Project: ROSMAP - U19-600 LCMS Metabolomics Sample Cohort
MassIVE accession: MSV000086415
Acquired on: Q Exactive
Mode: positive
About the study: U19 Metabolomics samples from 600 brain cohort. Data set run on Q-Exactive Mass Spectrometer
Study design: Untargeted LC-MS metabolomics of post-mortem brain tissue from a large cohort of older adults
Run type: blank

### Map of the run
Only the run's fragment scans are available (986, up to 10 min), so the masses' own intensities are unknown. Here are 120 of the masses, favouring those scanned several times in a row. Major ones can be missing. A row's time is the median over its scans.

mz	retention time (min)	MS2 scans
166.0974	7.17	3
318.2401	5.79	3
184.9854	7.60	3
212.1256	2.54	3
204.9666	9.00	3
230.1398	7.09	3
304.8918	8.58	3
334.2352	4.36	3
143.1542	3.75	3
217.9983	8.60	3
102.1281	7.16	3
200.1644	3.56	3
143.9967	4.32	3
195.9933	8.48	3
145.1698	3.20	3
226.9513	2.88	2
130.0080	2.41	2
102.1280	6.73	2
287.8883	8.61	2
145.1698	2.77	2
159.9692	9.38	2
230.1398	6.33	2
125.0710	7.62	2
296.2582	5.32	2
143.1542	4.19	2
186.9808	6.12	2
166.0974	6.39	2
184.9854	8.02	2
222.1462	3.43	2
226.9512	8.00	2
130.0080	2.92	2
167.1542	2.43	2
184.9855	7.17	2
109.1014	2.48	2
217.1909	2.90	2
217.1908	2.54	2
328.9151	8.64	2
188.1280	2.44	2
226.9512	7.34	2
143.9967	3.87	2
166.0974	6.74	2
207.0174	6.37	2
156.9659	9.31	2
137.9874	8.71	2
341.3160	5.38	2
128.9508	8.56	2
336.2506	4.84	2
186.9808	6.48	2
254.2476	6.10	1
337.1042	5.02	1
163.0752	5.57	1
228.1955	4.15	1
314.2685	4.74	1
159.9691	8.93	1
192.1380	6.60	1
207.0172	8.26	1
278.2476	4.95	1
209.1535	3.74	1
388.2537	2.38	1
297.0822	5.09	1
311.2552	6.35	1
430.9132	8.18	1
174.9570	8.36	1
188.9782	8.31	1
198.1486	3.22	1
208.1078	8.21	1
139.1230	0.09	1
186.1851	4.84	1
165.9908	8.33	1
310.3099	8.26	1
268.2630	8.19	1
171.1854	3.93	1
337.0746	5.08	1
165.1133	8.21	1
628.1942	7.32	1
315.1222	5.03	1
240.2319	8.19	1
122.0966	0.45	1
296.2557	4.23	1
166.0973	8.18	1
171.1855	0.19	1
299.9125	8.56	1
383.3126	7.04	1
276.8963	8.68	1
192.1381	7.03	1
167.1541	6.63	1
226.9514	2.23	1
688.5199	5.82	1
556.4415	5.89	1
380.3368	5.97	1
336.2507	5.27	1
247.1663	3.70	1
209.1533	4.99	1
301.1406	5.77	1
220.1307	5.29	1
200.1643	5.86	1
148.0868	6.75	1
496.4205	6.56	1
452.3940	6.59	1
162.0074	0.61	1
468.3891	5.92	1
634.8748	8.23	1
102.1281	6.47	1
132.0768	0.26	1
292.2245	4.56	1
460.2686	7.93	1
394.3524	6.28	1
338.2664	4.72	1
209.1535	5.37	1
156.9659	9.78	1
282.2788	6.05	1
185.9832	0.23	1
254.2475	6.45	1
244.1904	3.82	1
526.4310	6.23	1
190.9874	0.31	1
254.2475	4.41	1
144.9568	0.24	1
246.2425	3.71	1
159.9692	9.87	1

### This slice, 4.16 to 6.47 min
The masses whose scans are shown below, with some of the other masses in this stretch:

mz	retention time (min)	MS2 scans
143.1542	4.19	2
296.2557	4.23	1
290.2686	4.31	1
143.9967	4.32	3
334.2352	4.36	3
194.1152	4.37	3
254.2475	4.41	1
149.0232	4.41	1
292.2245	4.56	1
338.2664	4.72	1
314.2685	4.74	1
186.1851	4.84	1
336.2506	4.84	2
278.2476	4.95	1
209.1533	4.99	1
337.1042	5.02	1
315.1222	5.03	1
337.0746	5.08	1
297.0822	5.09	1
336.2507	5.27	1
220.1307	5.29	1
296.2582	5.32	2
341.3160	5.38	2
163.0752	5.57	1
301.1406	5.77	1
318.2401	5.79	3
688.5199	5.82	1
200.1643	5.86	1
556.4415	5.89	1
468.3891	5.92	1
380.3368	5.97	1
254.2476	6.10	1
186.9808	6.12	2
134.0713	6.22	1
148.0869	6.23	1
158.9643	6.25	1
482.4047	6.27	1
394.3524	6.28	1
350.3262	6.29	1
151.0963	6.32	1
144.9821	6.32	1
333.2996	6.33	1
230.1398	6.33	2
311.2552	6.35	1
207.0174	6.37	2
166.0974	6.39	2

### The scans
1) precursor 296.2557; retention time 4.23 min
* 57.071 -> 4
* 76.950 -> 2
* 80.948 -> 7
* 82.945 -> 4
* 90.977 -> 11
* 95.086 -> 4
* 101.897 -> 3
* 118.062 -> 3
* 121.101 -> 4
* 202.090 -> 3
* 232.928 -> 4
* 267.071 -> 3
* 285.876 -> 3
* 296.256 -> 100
Best ion formula, uncertain: C16H35NNaO2+. This ion alone may not settle the call.

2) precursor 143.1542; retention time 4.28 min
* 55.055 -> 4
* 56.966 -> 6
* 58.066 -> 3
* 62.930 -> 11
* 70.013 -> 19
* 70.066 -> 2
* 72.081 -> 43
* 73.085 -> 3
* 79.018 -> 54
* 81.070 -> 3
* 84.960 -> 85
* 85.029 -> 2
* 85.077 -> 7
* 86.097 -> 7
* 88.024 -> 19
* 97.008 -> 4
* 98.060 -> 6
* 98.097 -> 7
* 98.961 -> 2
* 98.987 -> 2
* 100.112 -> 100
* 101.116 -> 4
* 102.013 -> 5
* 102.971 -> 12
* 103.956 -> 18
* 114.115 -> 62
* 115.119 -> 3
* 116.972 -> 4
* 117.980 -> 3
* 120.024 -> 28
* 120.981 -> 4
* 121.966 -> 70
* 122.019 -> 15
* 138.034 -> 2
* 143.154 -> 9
C8H19N2+; most likely C8H18N2 as [M+H]+. No structure assigned. Some main peaks are unassigned, so the spectrum may be mixed.

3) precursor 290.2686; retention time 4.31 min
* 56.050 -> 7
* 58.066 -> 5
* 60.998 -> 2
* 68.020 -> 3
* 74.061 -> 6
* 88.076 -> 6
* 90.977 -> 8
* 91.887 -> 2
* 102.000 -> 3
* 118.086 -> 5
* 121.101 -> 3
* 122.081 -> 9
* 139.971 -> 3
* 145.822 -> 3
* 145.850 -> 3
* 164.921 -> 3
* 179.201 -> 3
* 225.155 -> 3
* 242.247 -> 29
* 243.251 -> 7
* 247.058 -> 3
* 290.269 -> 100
Ion formula C16H36NO3+; adduct and structure open. A better scan would help confirm this.

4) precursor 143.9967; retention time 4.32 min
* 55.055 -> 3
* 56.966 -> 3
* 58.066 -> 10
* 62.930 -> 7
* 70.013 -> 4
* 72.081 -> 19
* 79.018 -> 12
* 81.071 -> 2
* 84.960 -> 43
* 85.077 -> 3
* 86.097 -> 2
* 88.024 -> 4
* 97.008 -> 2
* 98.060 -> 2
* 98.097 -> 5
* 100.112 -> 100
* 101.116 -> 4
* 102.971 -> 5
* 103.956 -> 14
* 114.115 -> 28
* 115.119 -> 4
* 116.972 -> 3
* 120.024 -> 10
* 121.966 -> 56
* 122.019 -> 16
No annotation.

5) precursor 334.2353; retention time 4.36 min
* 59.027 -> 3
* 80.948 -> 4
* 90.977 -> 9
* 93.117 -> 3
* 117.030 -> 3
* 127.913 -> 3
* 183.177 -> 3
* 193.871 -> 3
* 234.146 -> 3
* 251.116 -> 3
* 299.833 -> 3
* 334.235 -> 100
Best ion formula, uncertain: C18H33NNaO3+. A better scan would help confirm this.

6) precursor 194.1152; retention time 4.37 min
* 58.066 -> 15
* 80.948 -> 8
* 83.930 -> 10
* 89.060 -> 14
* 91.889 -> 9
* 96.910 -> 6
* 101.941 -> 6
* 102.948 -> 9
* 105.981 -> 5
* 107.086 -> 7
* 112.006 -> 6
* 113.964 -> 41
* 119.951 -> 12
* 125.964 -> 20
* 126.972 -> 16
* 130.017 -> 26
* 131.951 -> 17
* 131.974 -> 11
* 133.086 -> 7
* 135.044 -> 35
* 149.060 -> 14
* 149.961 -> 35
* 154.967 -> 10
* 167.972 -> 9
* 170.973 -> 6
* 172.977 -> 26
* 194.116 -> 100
Likely inorganic or metal-containing ion. A better scan would help confirm this. Estimated probability 0.78.

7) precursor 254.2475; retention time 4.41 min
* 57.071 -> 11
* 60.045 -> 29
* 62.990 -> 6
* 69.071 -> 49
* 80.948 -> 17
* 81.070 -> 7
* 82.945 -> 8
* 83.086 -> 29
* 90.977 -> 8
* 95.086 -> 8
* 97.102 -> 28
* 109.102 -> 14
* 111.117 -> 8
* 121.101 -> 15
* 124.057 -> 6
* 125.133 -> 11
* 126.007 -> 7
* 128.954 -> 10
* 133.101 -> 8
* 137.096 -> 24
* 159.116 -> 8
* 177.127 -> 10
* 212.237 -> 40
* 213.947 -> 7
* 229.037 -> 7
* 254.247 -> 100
C16H32NO+; most likely C16H31NO as [M+H]+. No structure assigned. Estimated probability 0.85.
Ranked candidates for C16H31NO [M+H]+:
N-[(E)-tetradec-2-enyl]acetamide, CCCCCCCCCCCC=CCNC(C)=O: 22%
not listed: 78%
Assigned peaks:
254.247: C16H32NO+ (precursor)
137.096: C9H13O+
133.101: C10H13+
125.133: C9H17+
121.101: C9H13+
111.117: C8H15+
109.102: C8H13+
97.102: C7H13+
95.086: C7H11+
83.086: C6H11+
81.070: C6H9+
69.071: C5H9+
60.045: C2H6NO+
57.071: C4H9+

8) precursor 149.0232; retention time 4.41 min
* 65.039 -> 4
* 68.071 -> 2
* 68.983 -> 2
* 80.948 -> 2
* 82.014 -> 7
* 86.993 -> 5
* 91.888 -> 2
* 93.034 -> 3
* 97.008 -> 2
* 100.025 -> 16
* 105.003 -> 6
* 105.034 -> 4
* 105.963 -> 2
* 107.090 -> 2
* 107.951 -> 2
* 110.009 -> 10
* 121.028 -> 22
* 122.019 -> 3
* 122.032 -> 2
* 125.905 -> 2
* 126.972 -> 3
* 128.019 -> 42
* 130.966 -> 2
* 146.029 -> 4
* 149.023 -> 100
Ion formula C8H5O3+; adduct and structure open.

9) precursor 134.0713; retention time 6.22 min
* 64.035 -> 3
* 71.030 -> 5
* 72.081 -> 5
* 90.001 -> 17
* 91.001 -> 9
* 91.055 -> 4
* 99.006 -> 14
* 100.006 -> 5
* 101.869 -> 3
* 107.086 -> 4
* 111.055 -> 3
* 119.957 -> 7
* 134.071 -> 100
Best ion formula, uncertain: C7H8N3+. A better scan would help confirm this.

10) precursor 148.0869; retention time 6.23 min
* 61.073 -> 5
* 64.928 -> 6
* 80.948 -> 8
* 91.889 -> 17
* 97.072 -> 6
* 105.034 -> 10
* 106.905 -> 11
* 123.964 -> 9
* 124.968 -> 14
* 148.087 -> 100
Ion formula C8H10N3+; adduct and structure open. A better scan would help confirm this.

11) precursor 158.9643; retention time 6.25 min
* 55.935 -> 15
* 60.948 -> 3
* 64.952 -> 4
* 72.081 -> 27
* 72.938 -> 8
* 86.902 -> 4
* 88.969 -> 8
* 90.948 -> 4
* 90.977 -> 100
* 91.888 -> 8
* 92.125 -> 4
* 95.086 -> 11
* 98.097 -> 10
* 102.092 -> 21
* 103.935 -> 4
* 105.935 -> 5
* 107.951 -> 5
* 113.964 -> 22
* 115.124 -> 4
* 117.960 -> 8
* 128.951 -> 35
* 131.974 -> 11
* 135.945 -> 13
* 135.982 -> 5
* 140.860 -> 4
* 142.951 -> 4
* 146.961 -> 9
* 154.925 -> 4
Likely salt cluster ion. A better scan would help confirm this. Estimated probability 0.78.

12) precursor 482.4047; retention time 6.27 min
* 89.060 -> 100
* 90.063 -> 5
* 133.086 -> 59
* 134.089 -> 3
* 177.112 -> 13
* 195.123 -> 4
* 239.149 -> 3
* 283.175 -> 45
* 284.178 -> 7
C25H56NO7+; most likely C25H52O7 as [M+NH4]+. No structure assigned. Estimated probability 0.88. Likely class: Organooxygen compounds.
Ranked candidates for C25H52O7 [M+NH4]+:
CCCCCCCCCCCCCOCCOCCOCCOCCOCCOCCO: 27%
CCCCCCCCCCCC(C)OCCOCCOCCOCCOCCOCCO (in silico): 8%
not listed: 65%
Assigned peaks:
283.175: C12H27O7+

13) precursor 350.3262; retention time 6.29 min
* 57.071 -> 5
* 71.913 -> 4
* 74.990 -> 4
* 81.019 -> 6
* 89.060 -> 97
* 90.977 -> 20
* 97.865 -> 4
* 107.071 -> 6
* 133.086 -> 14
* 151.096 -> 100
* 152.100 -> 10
[M+NH4]+ of C19H40O4; a weak lead is 2-[2-(2-tridecoxyethoxy)ethoxy]ethanol, CCCCCCCCCCCCCOCCOCCOCCO or something close to it. Estimated probability 0.50. Likely class: Organooxygen compounds.
Assigned peaks:
151.096: C6H15O4+
107.071: C4H11O3+
57.071: C4H9+

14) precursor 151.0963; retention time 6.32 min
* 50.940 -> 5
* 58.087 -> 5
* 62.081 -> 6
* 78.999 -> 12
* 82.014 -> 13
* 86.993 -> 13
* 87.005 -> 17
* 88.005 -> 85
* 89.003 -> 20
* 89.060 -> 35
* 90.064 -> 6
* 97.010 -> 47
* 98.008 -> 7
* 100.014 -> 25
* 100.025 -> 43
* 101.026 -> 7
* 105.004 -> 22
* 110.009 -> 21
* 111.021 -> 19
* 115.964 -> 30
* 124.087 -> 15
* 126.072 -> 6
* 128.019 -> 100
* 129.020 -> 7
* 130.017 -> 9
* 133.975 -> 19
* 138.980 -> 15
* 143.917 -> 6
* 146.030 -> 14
Ion formula C6H15O4+; adduct and structure open. Some main peaks are unassigned, so the spectrum may be mixed.

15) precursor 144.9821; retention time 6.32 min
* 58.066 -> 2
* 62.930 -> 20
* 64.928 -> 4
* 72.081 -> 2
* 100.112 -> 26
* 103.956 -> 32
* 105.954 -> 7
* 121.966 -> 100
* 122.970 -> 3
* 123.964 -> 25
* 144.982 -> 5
Likely inorganic or metal-containing ion. Estimated probability 0.80.

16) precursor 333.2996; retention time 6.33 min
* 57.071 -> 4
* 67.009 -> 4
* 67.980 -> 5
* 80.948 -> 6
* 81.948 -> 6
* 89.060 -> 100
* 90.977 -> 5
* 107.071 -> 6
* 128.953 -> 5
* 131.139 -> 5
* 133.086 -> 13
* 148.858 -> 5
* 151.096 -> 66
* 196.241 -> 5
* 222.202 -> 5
Appears at about the same time as scan 13, and together they fit one molecule, C19H40O4, as [M+NH4]+ there and [M+H]+ here. [M+H]+ of C19H40O4; a weak lead is 2-[2-(2-tridecoxyethoxy)ethoxy]ethanol, CCCCCCCCCCCCCOCCOCCOCCO or something close to it. Estimated probability 0.70. Likely class: Organooxygen compounds.
Assigned peaks:
151.096: C6H15O4+
107.071: C4H11O3+
57.071: C4H9+

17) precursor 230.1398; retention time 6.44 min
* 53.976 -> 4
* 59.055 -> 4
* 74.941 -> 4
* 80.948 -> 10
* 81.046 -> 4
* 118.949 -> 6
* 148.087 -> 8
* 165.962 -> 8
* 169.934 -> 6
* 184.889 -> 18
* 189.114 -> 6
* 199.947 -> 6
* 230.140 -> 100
Ion formula C12H16N5+; adduct and structure open. A better scan would help confirm this.

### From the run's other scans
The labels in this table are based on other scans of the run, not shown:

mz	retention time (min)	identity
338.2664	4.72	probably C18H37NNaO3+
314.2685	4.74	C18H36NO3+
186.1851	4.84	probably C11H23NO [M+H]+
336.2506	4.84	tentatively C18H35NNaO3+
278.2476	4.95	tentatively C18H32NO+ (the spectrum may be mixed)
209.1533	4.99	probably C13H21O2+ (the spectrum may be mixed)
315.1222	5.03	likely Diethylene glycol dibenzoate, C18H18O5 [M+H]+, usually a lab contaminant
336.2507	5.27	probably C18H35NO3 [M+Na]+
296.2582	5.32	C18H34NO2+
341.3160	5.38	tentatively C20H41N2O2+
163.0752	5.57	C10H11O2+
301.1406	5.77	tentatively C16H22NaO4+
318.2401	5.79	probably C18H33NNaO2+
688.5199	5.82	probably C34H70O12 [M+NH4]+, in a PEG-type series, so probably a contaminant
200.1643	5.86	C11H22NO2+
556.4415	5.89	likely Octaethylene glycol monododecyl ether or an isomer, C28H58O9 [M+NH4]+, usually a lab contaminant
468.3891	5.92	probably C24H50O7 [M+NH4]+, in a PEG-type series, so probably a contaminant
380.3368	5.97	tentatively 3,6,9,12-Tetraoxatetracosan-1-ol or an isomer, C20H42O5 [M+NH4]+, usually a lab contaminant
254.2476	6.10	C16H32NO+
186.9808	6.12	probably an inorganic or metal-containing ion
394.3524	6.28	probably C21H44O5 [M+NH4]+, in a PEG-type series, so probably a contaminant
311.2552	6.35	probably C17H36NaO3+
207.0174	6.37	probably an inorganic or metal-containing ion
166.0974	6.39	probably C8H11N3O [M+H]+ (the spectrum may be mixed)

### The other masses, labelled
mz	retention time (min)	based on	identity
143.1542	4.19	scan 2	probably C8H18N2 [M+H]+ (the spectrum may be mixed)
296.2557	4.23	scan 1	tentatively C16H35NNaO2+
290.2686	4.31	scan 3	probably C16H36NO3+
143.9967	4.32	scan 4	not assigned
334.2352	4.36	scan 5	tentatively C18H33NNaO3+
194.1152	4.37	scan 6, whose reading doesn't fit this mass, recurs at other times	not assigned (perhaps background, or a peak's tail)
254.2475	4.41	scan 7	probably C16H31NO [M+H]+
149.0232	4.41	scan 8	probably C8H5O3+
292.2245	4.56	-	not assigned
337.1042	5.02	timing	probably [M+Na]+ of the molecule that gives 315.1222 (likely Diethylene glycol dibenzoate), usually a lab contaminant
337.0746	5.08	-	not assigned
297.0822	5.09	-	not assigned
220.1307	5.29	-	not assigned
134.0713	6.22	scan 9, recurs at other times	tentatively C7H8N3+ (perhaps background, or a peak's tail)
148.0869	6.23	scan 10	probably C8H10N3+
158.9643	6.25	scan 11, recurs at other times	probably a salt cluster ion (perhaps background, or a peak's tail)
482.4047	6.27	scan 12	probably C25H52O7 [M+NH4]+, in a PEG-type series, so probably a contaminant
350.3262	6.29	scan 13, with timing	probably [M+NH4]+ of the molecule that gives 333.2996 (tentatively 2-[2-(2-tridecoxyethoxy)ethoxy]ethanol or an isomer), usually a lab contaminant
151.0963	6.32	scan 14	probably C6H15O4+ (the spectrum may be mixed)
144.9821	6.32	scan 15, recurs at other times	probably an inorganic or metal-containing ion (perhaps background, or a peak's tail)
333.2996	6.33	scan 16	tentatively 2-[2-(2-tridecoxyethoxy)ethoxy]ethanol or an isomer, C19H40O4 [M+H]+, usually a lab contaminant
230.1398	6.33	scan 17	probably C12H16N5+

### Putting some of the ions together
- At 5.03 min, 2 masses probably come from one molecule, likely Diethylene glycol dibenzoate (C18H18O5), usually a lab contaminant: 315.1222 [M+H]+ and 337.1042 [M+Na]+.
- At 6.33 min, 2 masses probably come from one molecule, tentatively 2-[2-(2-tridecoxyethoxy)ethoxy]ethanol or an isomer (C19H40O4), usually a lab contaminant: 333.2996 [M+H]+ and 350.3262 [M+NH4]+.